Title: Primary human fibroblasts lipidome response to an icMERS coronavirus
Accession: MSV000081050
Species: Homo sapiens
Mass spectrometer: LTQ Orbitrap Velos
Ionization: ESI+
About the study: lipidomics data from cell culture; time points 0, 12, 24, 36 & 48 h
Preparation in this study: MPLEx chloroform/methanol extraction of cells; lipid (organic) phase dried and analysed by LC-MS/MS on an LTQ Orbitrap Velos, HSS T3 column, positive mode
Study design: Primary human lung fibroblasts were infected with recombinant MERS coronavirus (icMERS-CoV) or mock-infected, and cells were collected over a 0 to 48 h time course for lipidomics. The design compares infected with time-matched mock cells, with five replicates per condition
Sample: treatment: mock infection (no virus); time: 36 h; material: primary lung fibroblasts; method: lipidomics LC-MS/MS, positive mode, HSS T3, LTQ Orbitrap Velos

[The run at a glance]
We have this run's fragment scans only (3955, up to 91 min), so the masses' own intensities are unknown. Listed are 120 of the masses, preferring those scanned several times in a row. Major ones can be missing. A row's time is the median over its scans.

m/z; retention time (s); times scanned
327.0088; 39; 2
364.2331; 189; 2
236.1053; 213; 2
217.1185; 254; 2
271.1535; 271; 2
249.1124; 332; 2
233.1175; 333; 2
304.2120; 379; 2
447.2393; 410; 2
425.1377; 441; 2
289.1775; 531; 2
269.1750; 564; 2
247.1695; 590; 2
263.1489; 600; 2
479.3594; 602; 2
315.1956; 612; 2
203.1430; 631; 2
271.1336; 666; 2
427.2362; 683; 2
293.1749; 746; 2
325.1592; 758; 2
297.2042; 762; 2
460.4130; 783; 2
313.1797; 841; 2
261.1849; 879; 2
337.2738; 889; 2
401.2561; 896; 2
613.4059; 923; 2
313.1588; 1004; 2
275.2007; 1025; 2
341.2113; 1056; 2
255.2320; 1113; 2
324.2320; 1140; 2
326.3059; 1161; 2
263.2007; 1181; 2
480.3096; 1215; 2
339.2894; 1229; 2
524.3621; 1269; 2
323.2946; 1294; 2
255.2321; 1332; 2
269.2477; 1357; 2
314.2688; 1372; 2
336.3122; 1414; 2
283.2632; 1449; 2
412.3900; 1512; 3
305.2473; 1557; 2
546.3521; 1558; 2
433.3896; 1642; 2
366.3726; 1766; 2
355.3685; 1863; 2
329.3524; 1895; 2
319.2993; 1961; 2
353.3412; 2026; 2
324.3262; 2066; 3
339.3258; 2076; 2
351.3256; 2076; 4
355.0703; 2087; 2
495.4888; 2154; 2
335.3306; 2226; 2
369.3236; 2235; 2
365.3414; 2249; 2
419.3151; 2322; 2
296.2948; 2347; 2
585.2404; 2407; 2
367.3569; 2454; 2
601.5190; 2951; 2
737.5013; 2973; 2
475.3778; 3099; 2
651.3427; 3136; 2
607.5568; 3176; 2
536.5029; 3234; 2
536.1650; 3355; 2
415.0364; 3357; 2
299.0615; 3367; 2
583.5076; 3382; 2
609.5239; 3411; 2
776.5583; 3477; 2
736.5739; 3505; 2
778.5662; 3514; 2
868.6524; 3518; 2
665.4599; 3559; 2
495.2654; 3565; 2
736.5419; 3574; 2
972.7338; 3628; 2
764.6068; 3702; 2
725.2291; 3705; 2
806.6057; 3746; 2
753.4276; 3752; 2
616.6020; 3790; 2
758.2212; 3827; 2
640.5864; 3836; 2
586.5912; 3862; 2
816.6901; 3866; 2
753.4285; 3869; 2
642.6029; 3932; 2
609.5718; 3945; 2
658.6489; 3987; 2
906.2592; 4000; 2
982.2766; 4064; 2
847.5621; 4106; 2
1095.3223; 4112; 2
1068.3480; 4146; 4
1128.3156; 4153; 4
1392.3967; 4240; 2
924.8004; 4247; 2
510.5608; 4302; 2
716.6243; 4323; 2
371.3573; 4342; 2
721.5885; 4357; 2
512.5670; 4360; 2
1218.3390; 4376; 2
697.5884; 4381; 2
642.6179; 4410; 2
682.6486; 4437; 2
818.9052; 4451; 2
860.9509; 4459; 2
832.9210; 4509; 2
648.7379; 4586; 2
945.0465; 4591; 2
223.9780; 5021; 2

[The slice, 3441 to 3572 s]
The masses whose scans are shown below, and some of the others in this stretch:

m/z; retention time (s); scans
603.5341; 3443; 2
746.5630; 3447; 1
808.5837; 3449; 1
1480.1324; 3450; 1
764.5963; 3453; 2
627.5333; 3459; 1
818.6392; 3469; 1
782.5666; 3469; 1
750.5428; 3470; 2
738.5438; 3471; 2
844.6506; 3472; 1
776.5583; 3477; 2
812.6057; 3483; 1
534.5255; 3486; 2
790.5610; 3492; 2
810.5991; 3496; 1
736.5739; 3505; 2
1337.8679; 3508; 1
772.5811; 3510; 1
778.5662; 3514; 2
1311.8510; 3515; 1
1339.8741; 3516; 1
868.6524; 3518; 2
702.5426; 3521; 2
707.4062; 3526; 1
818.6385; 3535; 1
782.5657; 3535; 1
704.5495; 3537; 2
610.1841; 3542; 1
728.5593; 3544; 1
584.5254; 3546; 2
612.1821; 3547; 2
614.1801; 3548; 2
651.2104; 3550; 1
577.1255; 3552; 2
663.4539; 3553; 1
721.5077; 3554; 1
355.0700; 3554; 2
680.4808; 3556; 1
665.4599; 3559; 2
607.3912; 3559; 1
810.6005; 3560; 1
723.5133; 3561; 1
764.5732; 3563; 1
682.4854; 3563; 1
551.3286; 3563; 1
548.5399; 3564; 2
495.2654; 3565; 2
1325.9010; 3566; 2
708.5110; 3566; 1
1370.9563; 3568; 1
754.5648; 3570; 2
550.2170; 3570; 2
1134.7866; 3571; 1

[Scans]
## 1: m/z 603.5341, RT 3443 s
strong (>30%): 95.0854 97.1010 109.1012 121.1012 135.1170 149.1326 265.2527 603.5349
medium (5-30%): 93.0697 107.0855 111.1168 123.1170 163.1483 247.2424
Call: Ion C39H71O4+, likely [M+H-H2O]+ of C39H72O5; structure open. Estimated probability 0.96.
Fragment ions: 603.5349: precursor | 265.2527: C18H33O+ | 247.2424: C18H31+ | 163.1483: C12H19+ | 149.1326: C11H17+ | 135.1170: C10H15+ | 123.1170: C9H15+ | 121.1012: C9H13+ | 111.1168: C8H15+ | 109.1012: C8H13+ | 107.0855: C8H11+ | 97.1010: C7H13+ | 95.0854: C7H11+ | 93.0697: C7H9+

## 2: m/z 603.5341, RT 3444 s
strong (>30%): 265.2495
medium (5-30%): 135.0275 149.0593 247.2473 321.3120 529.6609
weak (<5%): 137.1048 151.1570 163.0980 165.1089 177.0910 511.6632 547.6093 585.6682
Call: Ion formula probably C39H71O4+. Much of the strong signal is not assigned to this ion.

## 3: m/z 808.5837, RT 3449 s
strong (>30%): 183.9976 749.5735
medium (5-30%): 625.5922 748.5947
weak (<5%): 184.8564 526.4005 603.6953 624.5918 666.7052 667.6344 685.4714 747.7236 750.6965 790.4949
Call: Ion formula probably C44H84NNaO8P+. This scan alone may not settle the call. Estimated probability 0.85.
Fragment ions: 749.5735: C44H80NO6P+• | 625.5922: C43H77O2+ | 183.9976: CH8NNaO6P+

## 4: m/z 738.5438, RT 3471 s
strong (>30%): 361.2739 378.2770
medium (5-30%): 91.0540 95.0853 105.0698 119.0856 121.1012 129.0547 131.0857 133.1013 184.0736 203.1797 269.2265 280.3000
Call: The ion is C42H77NO7P+. Estimated probability 1.00.
Fragment ions: 378.2770: C19H41NO4P+ | 361.2739: C23H37O3+ | 280.3000: C19H38N+ | 269.2265: C20H29+ | 203.1797: C15H23+ | 184.0736: C5H15NO4P+ | 133.1013: C10H13+ | 131.0857: C10H11+ | 129.0547: C6H9O3+ | 121.1012: C9H13+ | 119.0856: C9H11+ | 105.0698: C8H9+ | 95.0853: C7H11+ | 91.0540: C7H7+

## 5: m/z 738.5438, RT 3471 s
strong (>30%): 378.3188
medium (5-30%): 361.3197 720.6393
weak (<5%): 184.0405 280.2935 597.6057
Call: The ion is C42H77NO7P+. This scan alone may not settle the call.

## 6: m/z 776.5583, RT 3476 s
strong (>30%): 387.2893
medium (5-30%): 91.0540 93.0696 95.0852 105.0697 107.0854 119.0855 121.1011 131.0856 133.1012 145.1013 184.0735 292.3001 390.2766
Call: The ion is C45H79NO7P+. Estimated probability 1.00.
Fragment ions: 390.2766: C20H41NO4P+ | 387.2893: C25H39O3+ | 292.3001: C20H38N+ | 184.0735: C5H15NO4P+ | 145.1013: C11H13+ | 133.1012: C10H13+ | 131.0856: C10H11+ | 121.1011: C9H13+ | 119.0855: C9H11+ | 107.0854: C8H11+ | 105.0697: C8H9+ | 95.0852: C7H11+ | 93.0696: C7H9+ | 91.0540: C7H7+

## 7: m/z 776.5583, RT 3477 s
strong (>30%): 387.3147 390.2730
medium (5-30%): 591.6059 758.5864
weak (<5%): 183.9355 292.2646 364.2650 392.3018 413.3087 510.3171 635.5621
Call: Ion formula probably C45H79NO7P+.

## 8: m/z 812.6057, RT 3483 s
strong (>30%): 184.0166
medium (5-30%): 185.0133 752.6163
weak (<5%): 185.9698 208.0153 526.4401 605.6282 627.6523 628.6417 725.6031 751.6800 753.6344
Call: Ion formula probably C46H85NO8P+. The selected precursor is its M+2 isotope peak. Estimated probability 0.57.

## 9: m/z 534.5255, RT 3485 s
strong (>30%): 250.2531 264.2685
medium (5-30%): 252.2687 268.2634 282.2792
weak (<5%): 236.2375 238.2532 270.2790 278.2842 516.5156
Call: Lipid: Cer 35:1;O2 (C35H69NO3, [M+H-H2O]+).
Fragment ions: 282.2792: C18H36NO+ | 268.2634: C17H34NO+ | 264.2685: C18H34N+ | 252.2687: C17H34N+ | 250.2531: C17H32N+ | 238.2532: C16H32N+

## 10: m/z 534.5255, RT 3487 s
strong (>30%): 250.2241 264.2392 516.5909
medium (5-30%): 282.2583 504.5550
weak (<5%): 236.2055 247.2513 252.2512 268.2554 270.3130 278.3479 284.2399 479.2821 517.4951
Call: The ion is C35H68NO2+. This scan alone may not settle the call. Much of the strong signal is not assigned to this ion.

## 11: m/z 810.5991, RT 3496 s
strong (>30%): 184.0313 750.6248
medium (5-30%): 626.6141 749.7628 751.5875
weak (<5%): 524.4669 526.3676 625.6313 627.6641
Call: Ion C46H85NO8P+, likely [M+H]+ of C46H84NO8P; structure open. Estimated probability 0.86. Class: Glycerophospholipids. This scan alone may not settle the call.
Fragment ions: 751.5875: C44H82NO6P+•

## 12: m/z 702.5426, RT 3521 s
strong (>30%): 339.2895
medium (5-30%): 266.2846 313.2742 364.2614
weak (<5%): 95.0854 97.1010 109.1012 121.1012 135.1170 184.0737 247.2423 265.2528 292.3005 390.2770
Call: Ion C39H77NO7P+, likely [M+H]+ of C39H76NO7P; structure open. Estimated probability 0.97. Class: Glycerophospholipids.
Fragment ions: 390.2770: C20H41NO4P+ | 364.2614: C18H39NO4P+ | 339.2895: C21H39O3+ | 313.2742: C19H37O3+ | 266.2846: C18H36N+ | 95.0854: C7H11+

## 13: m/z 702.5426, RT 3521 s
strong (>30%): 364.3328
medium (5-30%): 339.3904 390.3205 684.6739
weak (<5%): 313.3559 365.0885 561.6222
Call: Ion C39H77NO7P+, likely [M+H]+ of C39H76NO7P; structure open. This scan alone may not settle the call. Estimated probability 0.92.

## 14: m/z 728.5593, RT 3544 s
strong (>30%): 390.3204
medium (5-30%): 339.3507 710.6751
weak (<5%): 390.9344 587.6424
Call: Ion formula probably C41H79NO7P+. This scan alone may not settle the call.

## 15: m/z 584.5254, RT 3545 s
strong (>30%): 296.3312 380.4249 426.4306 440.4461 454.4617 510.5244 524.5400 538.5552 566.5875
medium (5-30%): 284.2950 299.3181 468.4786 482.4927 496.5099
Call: The ion is C35H70NO5+. Estimated probability 0.99.
Fragment ions: 510.5244: C33H68NO2+ | 496.5099: C32H66NO2+ | 482.4927: C31H64NO2+ | 468.4786: C30H62NO2+ | 454.4617: C29H60NO2+ | 440.4461: C28H58NO2+ | 426.4306: C27H56NO2+ | 380.4249: C26H54N+ | 296.3312: C20H42N+ | 284.2950: C18H38NO+

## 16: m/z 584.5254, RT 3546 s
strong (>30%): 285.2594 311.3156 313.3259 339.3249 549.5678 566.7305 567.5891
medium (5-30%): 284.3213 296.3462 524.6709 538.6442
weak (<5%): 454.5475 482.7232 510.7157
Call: The ion is C35H70NO5+. This scan alone may not settle the call. Much of the strong signal is not assigned to this ion.

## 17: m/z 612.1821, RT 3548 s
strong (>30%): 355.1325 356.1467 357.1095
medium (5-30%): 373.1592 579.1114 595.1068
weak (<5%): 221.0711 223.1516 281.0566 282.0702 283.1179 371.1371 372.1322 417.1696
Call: Candidate ion formulas, none certain: C29H30N3O12+ 0.14. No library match.

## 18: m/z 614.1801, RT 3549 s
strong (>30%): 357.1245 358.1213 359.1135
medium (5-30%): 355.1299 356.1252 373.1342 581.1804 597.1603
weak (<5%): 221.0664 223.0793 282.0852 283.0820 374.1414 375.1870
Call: Candidate ion formulas, none certain: C29H32N3O10S+ 0.11. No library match.

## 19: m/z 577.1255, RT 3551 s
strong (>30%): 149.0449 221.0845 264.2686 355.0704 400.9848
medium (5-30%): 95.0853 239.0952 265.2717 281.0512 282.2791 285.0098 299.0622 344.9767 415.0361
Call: Fragments with one fitting formula: 95.0853 C7H11+. No confident formula. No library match.

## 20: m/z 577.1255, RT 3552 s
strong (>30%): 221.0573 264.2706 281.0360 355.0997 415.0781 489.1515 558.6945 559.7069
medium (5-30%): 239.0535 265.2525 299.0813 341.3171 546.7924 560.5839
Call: Reads as siloxane background ion. This scan alone may not settle the call. Estimated probability 0.93.

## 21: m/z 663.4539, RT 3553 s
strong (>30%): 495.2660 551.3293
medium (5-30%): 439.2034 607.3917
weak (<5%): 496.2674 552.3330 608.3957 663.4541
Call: Likely Tris(2,4-di-tert-butylphenyl)phosphate, CC(C)(C)c1ccc(OP(=O)(Oc2ccc(C(C)(C)C)cc2C(C)(C)C)Oc2ccc(C(C)(C)C)cc2C(C)(C)C)c(C(C)(C)C)c1 (C42H63O4P, [M+H]+). Estimated probability 0.80. Class: Organic phosphoric acids and derivatives.
Fragment ions: 663.4541: precursor | 607.3917: C38H56O4P+ | 551.3293: C34H48O4P+ | 495.2660: C30H40O4P+ | 439.2034: C26H32O4P+
Possible structures for C42H63O4P [M+H]+ (probability): Tris(2,4-di-tert-butylphenyl)phosphate, CC(C)(C)c1ccc(OP(=O)(Oc2ccc(C(C)(C)C)cc2C(C)(C)C)Oc2ccc(C(C)(C)C)cc2C(C)(C)C)c(C(C)(C)C)c1, p=0.80 | tris(3,5-ditert-butylphenyl) phosphate, CC(C)(C)c1cc(OP(=O)(Oc2cc(C(C)(C)C)cc(C(C)(C)C)c2)Oc2cc(C(C)(C)C)cc(C(C)(C)C)c2)cc(C(C)(C)C)c1, p=0.04 | none of these, p=0.16

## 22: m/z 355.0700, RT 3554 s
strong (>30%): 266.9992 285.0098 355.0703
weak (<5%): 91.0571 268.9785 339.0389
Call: Reads as siloxane background ion. Estimated probability 0.95.

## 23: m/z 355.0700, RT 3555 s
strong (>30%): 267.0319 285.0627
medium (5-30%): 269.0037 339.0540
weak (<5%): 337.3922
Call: Reads as siloxane background ion. This scan alone may not settle the call. Estimated probability 0.93.

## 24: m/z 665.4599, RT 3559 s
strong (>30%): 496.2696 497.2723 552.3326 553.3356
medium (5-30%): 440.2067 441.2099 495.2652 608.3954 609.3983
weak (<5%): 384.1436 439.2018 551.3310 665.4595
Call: Ion formula probably C42H64O4P+. The selected precursor is its M+2 isotope peak.

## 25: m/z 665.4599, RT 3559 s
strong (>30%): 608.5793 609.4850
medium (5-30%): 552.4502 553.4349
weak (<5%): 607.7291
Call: Ion formula probably C42H64O4P+. The selected precursor is its M+2 isotope peak.

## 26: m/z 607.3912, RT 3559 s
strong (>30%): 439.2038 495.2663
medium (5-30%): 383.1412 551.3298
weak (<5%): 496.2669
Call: Ion C38H56O4P+, likely [M+H]+ of C38H55O4P; structure open. Estimated probability 0.88.
Fragment ions: 551.3298: C34H48O4P+ | 495.2663: C30H40O4P+ | 439.2038: C26H32O4P+ | 383.1412: C22H24O4P+
Possible structures for C38H55O4P [M+H]+ (probability): CC(C)(C)c1ccc(OP(=O)(Oc2ccc(C(C)(C)C)cc2C(C)(C)C)Oc2ccc(C(C)(C)C)cc2C(C)(C)C)cc1 (in silico), p=0.16 | (2-tert-butylphenyl) bis(2,4-ditert-butylphenyl) phosphate, CC(C)(C)c1ccc(OP(=O)(Oc2ccccc2C(C)(C)C)Oc2ccc(C(C)(C)C)cc2C(C)(C)C)c(C(C)(C)C)c1, p=0.04 | none of these, p=0.80

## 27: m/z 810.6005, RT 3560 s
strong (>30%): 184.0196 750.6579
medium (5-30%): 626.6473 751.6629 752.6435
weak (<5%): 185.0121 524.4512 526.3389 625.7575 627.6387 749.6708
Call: Ion formula probably C46H85NO8P+.

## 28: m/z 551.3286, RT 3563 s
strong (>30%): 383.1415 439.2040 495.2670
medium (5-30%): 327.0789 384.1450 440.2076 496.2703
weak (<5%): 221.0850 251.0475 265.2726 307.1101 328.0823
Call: [M+H]+ of C34H47O4P; a weak lead is bis(2,4-ditert-butylphenyl) phenyl phosphate, CC(C)(C)c1ccc(OP(=O)(Oc2ccccc2)Oc2ccc(C(C)(C)C)cc2C(C)(C)C)c(C(C)(C)C)c1 or something close to it. Estimated probability 0.52. Class: Organic phosphoric acids and derivatives.
Fragment ions: 495.2670: C30H40O4P+ | 439.2040: C26H32O4P+ | 383.1415: C22H24O4P+ | 327.0789: C18H16O4P+
Possible structures for C34H47O4P [M+H]+ (probability): bis(2,4-ditert-butylphenyl) phenyl phosphate, CC(C)(C)c1ccc(OP(=O)(Oc2ccccc2)Oc2ccc(C(C)(C)C)cc2C(C)(C)C)c(C(C)(C)C)c1, p=0.33 | none of these, p=0.67

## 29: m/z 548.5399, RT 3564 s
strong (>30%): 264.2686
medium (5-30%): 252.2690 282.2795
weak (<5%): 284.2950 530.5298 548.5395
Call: Cer 18:1;O2/18:0, C36H71NO3, [M+H-H2O]+; ceramide by its class-specific fragments.
Fragment ions: 548.5395: precursor | 282.2795: C18H36NO+ | 264.2686: C18H34N+ | 252.2690: C17H34N+

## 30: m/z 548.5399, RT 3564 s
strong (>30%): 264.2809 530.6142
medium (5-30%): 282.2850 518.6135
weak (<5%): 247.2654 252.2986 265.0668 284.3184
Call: A weak lead: Cer 36:1;O2, C36H71NO3, [M+H-H2O]+. This scan alone may not settle the call. Estimated probability 0.69.

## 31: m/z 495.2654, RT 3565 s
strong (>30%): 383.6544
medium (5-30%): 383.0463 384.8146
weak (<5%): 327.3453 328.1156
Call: The ion is C30H40O4P+. This scan alone may not settle the call.

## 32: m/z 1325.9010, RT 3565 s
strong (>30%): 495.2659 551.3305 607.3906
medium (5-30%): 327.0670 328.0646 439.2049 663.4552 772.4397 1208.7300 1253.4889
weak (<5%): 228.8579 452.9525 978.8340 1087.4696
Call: The ion is C84H127O8P2+. Another ion of the same compound would help confirm this. Much of the strong signal is not assigned to this ion.

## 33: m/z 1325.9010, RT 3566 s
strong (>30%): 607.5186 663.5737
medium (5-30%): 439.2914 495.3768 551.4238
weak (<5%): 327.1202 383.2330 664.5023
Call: Ion formula probably C84H127O8P2+. Another ion of the same compound would help confirm this. Much of the strong signal is not assigned to this ion.

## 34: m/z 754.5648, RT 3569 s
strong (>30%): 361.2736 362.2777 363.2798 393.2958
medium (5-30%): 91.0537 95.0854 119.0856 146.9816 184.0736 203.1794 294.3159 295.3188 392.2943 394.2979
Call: Fragments with one fitting formula: 119.0856 C9H11+, 95.0854 C7H11+, 91.0537 C7H7+. No confident formula. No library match.

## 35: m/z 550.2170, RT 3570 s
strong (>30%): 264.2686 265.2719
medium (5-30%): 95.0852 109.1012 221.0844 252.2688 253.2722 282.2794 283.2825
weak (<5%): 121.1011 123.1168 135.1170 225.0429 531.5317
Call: Fragments with one fitting formula: 109.1012 C8H13+, 95.0852 C7H11+. No confident formula. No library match.

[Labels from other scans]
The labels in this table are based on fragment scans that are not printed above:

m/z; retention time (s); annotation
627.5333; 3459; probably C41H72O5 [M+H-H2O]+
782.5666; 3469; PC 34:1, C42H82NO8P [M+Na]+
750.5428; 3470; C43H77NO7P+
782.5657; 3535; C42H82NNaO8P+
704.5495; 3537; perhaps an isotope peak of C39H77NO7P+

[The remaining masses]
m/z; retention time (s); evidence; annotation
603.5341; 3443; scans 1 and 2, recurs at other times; probably C39H72O5 [M+H-H2O]+ (perhaps background, or a peak's tail)
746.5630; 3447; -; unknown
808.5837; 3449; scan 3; tentatively C44H84NNaO8P+
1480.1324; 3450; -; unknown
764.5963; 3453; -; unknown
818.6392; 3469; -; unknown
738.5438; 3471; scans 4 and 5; C42H77NO7P+
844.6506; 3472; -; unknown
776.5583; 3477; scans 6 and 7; C45H79NO7P+
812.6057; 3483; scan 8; perhaps an isotope peak of C46H85NO8P+
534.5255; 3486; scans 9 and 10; Cer 35:1;O2, C35H69NO3 [M+H-H2O]+
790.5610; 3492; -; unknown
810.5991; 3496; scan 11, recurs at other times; probably C46H84NO8P [M+H]+ (perhaps background, or a peak's tail)
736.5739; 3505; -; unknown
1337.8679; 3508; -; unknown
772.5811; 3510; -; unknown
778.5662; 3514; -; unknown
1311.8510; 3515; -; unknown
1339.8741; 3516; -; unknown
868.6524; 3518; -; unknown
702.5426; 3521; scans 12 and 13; probably C39H76NO7P [M+H]+
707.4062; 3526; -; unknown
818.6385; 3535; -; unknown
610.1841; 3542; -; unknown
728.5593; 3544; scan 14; tentatively C41H79NO7P+
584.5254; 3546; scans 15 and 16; C35H70NO5+
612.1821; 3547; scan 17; unknown
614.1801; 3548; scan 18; unknown
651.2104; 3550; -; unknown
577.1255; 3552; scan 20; probably a siloxane background ion
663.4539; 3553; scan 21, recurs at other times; likely Tris(2,4-di-tert-butylphenyl)phosphate, C42H63O4P [M+H]+, usually a lab contaminant (perhaps background, or a peak's tail)
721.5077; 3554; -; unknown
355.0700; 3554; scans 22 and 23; probably a siloxane background ion
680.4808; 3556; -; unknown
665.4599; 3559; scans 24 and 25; perhaps an isotope peak of C42H64O4P+
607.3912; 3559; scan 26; probably C38H55O4P [M+H]+
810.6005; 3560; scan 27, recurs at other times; tentatively C46H85NO8P+ (perhaps background, or a peak's tail)
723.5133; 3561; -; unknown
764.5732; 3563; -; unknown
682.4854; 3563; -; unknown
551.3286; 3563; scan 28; tentatively bis(2,4-ditert-butylphenyl) phenyl phosphate or an isomer, C34H47O4P [M+H]+, usually a lab contaminant
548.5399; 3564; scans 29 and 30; Cer 18:1;O2/18:0, C36H71NO3 [M+H-H2O]+
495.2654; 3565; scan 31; probably C30H40O4P+
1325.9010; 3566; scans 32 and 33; probably C84H127O8P2+ (the spectrum may be mixed)
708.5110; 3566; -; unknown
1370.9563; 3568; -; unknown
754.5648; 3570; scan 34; unknown
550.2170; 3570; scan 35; unknown
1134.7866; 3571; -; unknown